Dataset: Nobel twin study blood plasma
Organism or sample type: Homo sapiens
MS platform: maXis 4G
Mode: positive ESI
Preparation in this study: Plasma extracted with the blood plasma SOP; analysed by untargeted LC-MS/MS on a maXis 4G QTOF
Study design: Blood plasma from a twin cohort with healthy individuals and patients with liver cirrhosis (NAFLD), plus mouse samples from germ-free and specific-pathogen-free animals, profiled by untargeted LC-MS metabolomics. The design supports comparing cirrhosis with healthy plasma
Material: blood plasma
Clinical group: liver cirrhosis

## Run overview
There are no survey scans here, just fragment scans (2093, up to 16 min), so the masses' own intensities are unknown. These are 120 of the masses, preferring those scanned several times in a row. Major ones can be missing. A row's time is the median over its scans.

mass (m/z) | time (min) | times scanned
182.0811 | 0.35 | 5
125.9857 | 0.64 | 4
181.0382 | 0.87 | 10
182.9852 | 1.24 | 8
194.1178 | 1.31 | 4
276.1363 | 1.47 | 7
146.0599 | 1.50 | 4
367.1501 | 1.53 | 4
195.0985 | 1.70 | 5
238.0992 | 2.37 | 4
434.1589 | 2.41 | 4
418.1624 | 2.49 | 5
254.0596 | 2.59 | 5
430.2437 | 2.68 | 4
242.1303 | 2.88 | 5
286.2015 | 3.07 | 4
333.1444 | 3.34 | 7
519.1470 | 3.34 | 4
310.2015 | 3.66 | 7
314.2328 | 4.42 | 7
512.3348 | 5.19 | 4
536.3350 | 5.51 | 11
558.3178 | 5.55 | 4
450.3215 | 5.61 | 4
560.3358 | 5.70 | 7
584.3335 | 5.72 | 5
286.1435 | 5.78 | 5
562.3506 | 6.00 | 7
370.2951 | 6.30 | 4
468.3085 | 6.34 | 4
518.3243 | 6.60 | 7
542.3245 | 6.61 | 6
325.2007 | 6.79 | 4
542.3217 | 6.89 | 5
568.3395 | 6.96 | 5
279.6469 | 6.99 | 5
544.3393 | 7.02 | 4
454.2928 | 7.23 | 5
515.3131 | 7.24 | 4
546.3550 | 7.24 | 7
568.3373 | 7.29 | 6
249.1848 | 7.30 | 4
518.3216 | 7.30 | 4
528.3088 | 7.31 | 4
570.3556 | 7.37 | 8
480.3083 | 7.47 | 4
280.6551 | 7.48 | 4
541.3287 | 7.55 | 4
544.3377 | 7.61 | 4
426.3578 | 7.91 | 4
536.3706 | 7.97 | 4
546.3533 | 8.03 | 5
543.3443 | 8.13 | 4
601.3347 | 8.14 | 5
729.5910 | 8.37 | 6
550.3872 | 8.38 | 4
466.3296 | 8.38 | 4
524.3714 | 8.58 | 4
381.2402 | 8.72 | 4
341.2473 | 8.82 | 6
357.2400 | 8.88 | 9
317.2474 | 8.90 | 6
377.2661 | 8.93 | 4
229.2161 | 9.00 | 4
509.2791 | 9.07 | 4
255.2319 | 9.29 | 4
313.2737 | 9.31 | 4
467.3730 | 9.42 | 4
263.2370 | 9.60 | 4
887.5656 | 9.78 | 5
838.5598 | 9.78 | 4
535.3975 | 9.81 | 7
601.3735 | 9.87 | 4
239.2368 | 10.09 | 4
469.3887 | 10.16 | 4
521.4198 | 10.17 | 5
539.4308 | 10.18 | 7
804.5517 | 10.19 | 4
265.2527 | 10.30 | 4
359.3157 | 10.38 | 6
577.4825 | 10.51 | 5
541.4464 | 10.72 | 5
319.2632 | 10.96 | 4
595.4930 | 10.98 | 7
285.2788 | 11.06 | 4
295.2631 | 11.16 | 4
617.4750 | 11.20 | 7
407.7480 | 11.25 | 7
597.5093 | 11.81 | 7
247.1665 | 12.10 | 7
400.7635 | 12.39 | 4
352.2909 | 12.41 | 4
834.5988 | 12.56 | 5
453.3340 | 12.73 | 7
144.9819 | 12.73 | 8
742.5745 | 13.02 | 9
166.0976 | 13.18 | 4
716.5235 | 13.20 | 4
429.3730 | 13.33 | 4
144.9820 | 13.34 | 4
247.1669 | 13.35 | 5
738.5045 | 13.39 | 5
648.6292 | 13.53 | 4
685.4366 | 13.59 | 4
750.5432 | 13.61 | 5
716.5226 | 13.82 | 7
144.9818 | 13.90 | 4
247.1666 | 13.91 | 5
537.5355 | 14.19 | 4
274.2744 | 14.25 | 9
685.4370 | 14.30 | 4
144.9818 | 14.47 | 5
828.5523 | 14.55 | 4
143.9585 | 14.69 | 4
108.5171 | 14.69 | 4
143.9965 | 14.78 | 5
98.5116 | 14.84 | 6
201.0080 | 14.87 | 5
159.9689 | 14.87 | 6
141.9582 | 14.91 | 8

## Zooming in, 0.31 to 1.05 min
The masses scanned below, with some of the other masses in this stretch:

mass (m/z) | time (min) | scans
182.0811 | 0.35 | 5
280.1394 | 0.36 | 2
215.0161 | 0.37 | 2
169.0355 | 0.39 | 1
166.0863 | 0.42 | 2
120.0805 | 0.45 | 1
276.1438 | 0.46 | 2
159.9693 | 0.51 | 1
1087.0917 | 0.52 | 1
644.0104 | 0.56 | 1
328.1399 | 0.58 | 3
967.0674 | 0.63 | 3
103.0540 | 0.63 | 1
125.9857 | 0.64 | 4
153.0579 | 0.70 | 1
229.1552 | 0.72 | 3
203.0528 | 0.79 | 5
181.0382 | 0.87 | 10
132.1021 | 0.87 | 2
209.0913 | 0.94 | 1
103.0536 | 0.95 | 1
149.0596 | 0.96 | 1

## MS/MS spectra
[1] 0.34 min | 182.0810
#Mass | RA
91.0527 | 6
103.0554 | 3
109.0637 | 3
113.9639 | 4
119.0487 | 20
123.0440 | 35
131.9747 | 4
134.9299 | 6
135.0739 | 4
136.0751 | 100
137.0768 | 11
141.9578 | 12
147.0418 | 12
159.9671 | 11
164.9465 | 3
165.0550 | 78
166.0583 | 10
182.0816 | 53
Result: Tyrosine, NC(Cc1ccc(O)cc1)C(=O)O; C9H11NO3, [M+H]+. No standard was run. This scan alone may not settle the call. Estimated probability 0.91.
Candidates for C9H11NO3 [M+H]+, with the chance of each:
  Tyrosine, NC(Cc1ccc(O)cc1)C(=O)O: 91%
  not listed: 9%
Annotated peaks:
  182.0816: C9H12NO3+ precursor
  165.0550: C9H9O3+
  136.0751: C8H10NO+ tyrosine immonium
  123.0440: C7H7O2+
  119.0487: C8H7O+

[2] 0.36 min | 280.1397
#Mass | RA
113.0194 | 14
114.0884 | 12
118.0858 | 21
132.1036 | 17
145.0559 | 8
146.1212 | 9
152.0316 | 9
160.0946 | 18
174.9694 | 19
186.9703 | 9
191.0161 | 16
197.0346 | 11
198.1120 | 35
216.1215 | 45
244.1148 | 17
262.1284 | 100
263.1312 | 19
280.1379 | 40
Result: Ion formula C11H22NO7+; adduct and structure open. This scan alone may not settle the call.

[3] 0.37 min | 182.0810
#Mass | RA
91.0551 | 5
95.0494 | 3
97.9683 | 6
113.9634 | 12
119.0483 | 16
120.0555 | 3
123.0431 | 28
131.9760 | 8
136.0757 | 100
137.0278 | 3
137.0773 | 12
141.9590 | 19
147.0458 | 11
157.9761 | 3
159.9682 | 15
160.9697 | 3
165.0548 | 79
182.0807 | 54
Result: Precursor loses NH3 to 165.0548, CH2O2 to 136.0757. Formula candidates: C9H12NO3+ 0.85. The first would be C9H11NO3 as [M+H]+. If C9H12NO3+: peaks explained: 165.0548 C9H9O3+, 136.0757 C8H10NO+, 123.0431 C7H7O2+, 119.0483 C8H7O+.

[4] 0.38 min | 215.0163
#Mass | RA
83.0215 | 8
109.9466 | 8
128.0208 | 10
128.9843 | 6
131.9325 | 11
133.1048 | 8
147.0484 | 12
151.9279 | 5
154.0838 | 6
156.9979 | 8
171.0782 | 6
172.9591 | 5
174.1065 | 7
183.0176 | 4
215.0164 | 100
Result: Best ion formula, uncertain: C6H8NaO7+. This scan alone may not settle the call.

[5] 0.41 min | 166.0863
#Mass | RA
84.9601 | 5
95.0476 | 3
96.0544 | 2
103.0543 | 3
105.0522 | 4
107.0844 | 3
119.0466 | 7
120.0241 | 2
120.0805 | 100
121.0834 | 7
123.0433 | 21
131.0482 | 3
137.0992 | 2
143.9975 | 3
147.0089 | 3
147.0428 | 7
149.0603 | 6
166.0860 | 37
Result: Likely formula C9H11NO2 ([M+H]+, ion C9H12NO2+). This scan alone may not settle the call. Estimated probability 0.93.
Candidates, with the chance of each:
  Phenylalanine, NC(Cc1ccccc1)C(=O)O as [M+H]+: 24%
  Cinnamic acid, O=C(O)C=Cc1ccccc1 as [M+NH4]+: 10%
  not listed: 66%
Annotated peaks:
  166.0860: C9H12NO2+ precursor
  149.0603: C9H9O2+
  123.0433: C7H7O2+
  120.0805: C8H10N+

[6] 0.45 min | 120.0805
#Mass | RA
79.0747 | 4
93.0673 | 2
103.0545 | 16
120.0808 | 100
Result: Ion formula C8H10N+; adduct and structure open. Estimated probability 0.91.
Annotated peaks:
  120.0808: C8H10N+ precursor
  103.0545: C8H7+

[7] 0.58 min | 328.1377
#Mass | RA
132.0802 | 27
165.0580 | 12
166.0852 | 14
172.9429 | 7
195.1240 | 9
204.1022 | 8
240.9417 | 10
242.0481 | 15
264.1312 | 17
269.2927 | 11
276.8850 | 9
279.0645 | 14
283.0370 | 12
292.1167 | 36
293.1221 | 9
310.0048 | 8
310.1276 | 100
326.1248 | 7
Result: Likely formula C15H21NO7 ([M+H]+, ion C15H22NO7+). This scan alone may not settle the call. Estimated probability 0.75.
Annotated peaks:
  310.1276: C15H20NO6+
  292.1167: C15H18NO5+
  204.1022: C12H14NO2+
  166.0852: C9H12NO2+
  165.0580: C12H7N+•
  132.0802: C9H10N+

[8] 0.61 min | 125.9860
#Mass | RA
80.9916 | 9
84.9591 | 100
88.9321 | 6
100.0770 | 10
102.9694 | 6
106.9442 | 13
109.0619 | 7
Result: Probably not a sample metabolite as such: magnesium adduct ion, MgC3H4NOS+. Estimated probability 0.61.

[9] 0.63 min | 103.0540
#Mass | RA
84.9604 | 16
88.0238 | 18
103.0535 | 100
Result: Best ion formula, uncertain: C8H7+. This scan alone may not settle the call.

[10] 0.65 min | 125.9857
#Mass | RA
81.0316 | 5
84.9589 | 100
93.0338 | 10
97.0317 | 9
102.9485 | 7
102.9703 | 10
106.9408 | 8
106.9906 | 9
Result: Probably not a sample metabolite as such: calcium adduct ion, CaC3H4NO2+. This scan alone may not settle the call. Estimated probability 0.87.

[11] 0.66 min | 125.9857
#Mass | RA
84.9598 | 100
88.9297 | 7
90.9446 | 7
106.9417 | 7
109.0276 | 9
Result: Likely inorganic or metal-containing ion. Estimated probability 0.65.

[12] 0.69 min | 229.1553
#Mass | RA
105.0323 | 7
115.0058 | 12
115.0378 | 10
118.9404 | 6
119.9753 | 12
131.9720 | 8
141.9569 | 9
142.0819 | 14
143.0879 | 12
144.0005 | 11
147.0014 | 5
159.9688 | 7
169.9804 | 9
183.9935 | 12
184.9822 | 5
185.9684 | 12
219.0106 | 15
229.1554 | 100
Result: Best ion formula, uncertain: C11H21N2O3+. This scan alone may not settle the call.

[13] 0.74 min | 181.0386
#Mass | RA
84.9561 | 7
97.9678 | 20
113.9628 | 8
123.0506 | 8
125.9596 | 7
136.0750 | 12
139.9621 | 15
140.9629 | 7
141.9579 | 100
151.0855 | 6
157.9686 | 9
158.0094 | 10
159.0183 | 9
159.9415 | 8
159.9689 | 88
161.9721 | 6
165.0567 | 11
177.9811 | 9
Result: Likely inorganic or metal-containing ion. Estimated probability 0.80.

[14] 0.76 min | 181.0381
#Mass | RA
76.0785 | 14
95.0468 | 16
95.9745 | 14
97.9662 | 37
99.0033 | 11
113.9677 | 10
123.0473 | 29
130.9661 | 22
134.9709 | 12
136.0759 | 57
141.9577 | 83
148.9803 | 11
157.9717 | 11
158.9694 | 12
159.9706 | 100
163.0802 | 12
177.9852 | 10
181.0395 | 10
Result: Likely inorganic or metal-containing ion. Estimated probability 0.65.

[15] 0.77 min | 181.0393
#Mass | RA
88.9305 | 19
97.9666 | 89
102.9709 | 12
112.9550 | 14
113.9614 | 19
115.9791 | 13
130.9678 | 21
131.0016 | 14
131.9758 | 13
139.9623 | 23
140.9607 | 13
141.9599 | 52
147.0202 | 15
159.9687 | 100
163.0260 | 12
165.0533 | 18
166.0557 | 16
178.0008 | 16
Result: Likely inorganic or metal-containing ion. Estimated probability 0.65.

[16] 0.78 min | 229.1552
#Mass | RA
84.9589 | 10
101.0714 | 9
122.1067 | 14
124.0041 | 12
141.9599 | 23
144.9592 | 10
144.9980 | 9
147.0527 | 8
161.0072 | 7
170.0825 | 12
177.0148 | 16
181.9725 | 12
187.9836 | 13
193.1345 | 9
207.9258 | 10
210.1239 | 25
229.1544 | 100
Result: Best ion formula, uncertain: C11H21N2O3+. This scan alone may not settle the call.

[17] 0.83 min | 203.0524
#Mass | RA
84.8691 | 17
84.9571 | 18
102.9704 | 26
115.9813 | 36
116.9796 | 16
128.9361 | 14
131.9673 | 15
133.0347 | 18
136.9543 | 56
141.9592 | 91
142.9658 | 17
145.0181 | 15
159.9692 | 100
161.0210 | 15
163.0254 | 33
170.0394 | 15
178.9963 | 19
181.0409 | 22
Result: Unknown.

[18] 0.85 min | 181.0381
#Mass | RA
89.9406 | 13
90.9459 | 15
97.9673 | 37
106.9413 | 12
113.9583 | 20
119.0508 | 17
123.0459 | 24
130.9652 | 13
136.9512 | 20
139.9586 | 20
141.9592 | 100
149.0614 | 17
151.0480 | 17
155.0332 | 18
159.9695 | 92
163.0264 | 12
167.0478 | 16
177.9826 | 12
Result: Likely inorganic or metal-containing ion. Estimated probability 0.65.

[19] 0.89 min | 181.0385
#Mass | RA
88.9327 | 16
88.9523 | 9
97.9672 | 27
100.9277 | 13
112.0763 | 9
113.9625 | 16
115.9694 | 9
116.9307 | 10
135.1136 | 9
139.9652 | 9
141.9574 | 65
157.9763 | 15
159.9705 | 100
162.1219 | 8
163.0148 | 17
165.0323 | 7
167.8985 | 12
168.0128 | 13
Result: Likely inorganic or metal-containing ion. Estimated probability 0.65.

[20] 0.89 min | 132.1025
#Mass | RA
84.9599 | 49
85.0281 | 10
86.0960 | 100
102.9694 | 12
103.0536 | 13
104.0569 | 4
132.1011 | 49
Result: Tentatively Leucine, CC(C)CC(N)C(=O)O or a related isomer (C6H13NO2, [M+H]+). Estimated probability 0.59. Likely class: Carboxylic acids and derivatives.
Annotated peaks:
  132.1011: C6H14NO2+ precursor
  86.0960: C5H12N+

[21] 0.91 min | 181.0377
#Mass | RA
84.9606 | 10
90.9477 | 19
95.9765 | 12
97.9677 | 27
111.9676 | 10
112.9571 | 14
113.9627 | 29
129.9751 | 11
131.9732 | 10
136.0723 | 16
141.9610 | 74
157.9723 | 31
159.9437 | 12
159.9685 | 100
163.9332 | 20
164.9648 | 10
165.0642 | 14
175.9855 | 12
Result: Likely inorganic or metal-containing ion. Estimated probability 0.65.

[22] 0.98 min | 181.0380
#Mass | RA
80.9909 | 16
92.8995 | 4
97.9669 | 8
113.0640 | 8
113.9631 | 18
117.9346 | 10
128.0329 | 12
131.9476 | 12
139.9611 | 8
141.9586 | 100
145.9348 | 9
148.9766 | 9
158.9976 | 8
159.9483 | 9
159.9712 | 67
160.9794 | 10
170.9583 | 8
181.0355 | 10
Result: Likely inorganic or metal-containing ion. Estimated probability 0.80.

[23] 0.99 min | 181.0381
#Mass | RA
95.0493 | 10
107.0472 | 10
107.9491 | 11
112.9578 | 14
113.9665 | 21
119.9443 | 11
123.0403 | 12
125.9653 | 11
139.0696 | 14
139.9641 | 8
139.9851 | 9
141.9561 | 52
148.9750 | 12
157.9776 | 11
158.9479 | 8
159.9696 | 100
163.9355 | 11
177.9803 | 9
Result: Likely inorganic or metal-containing ion. Estimated probability 0.65.

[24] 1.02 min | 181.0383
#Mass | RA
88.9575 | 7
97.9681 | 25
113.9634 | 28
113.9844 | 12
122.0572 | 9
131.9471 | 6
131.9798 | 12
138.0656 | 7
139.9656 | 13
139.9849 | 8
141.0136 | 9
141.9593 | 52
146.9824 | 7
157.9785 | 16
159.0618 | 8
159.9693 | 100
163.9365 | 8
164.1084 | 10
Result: Likely inorganic or metal-containing ion. Estimated probability 0.80.

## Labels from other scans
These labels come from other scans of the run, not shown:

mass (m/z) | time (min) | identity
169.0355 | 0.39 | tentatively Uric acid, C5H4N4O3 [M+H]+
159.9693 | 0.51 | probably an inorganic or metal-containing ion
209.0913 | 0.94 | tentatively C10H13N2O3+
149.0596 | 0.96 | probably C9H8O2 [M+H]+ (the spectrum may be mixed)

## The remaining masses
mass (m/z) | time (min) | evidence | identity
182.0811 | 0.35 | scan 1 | likely Tyrosine, C9H11NO3 [M+H]+
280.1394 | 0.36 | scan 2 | probably C11H22NO7+
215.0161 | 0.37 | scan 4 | tentatively C6H8NaO7+
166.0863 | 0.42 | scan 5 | probably C9H11NO2 [M+H]+
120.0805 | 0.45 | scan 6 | C8H10N+
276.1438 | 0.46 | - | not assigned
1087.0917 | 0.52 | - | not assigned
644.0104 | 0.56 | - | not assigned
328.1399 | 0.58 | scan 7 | probably C15H21NO7 [M+H]+
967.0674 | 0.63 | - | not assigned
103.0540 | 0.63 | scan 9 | tentatively C8H7+
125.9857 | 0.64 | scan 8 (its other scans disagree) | probably a magnesium adduct ion
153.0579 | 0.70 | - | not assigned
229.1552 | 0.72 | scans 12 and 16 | tentatively C11H21N2O3+
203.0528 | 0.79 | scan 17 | not assigned
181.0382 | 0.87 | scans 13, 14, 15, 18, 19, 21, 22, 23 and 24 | probably an inorganic or metal-containing ion
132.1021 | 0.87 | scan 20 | tentatively Leucine or an isomer, C6H13NO2 [M+H]+
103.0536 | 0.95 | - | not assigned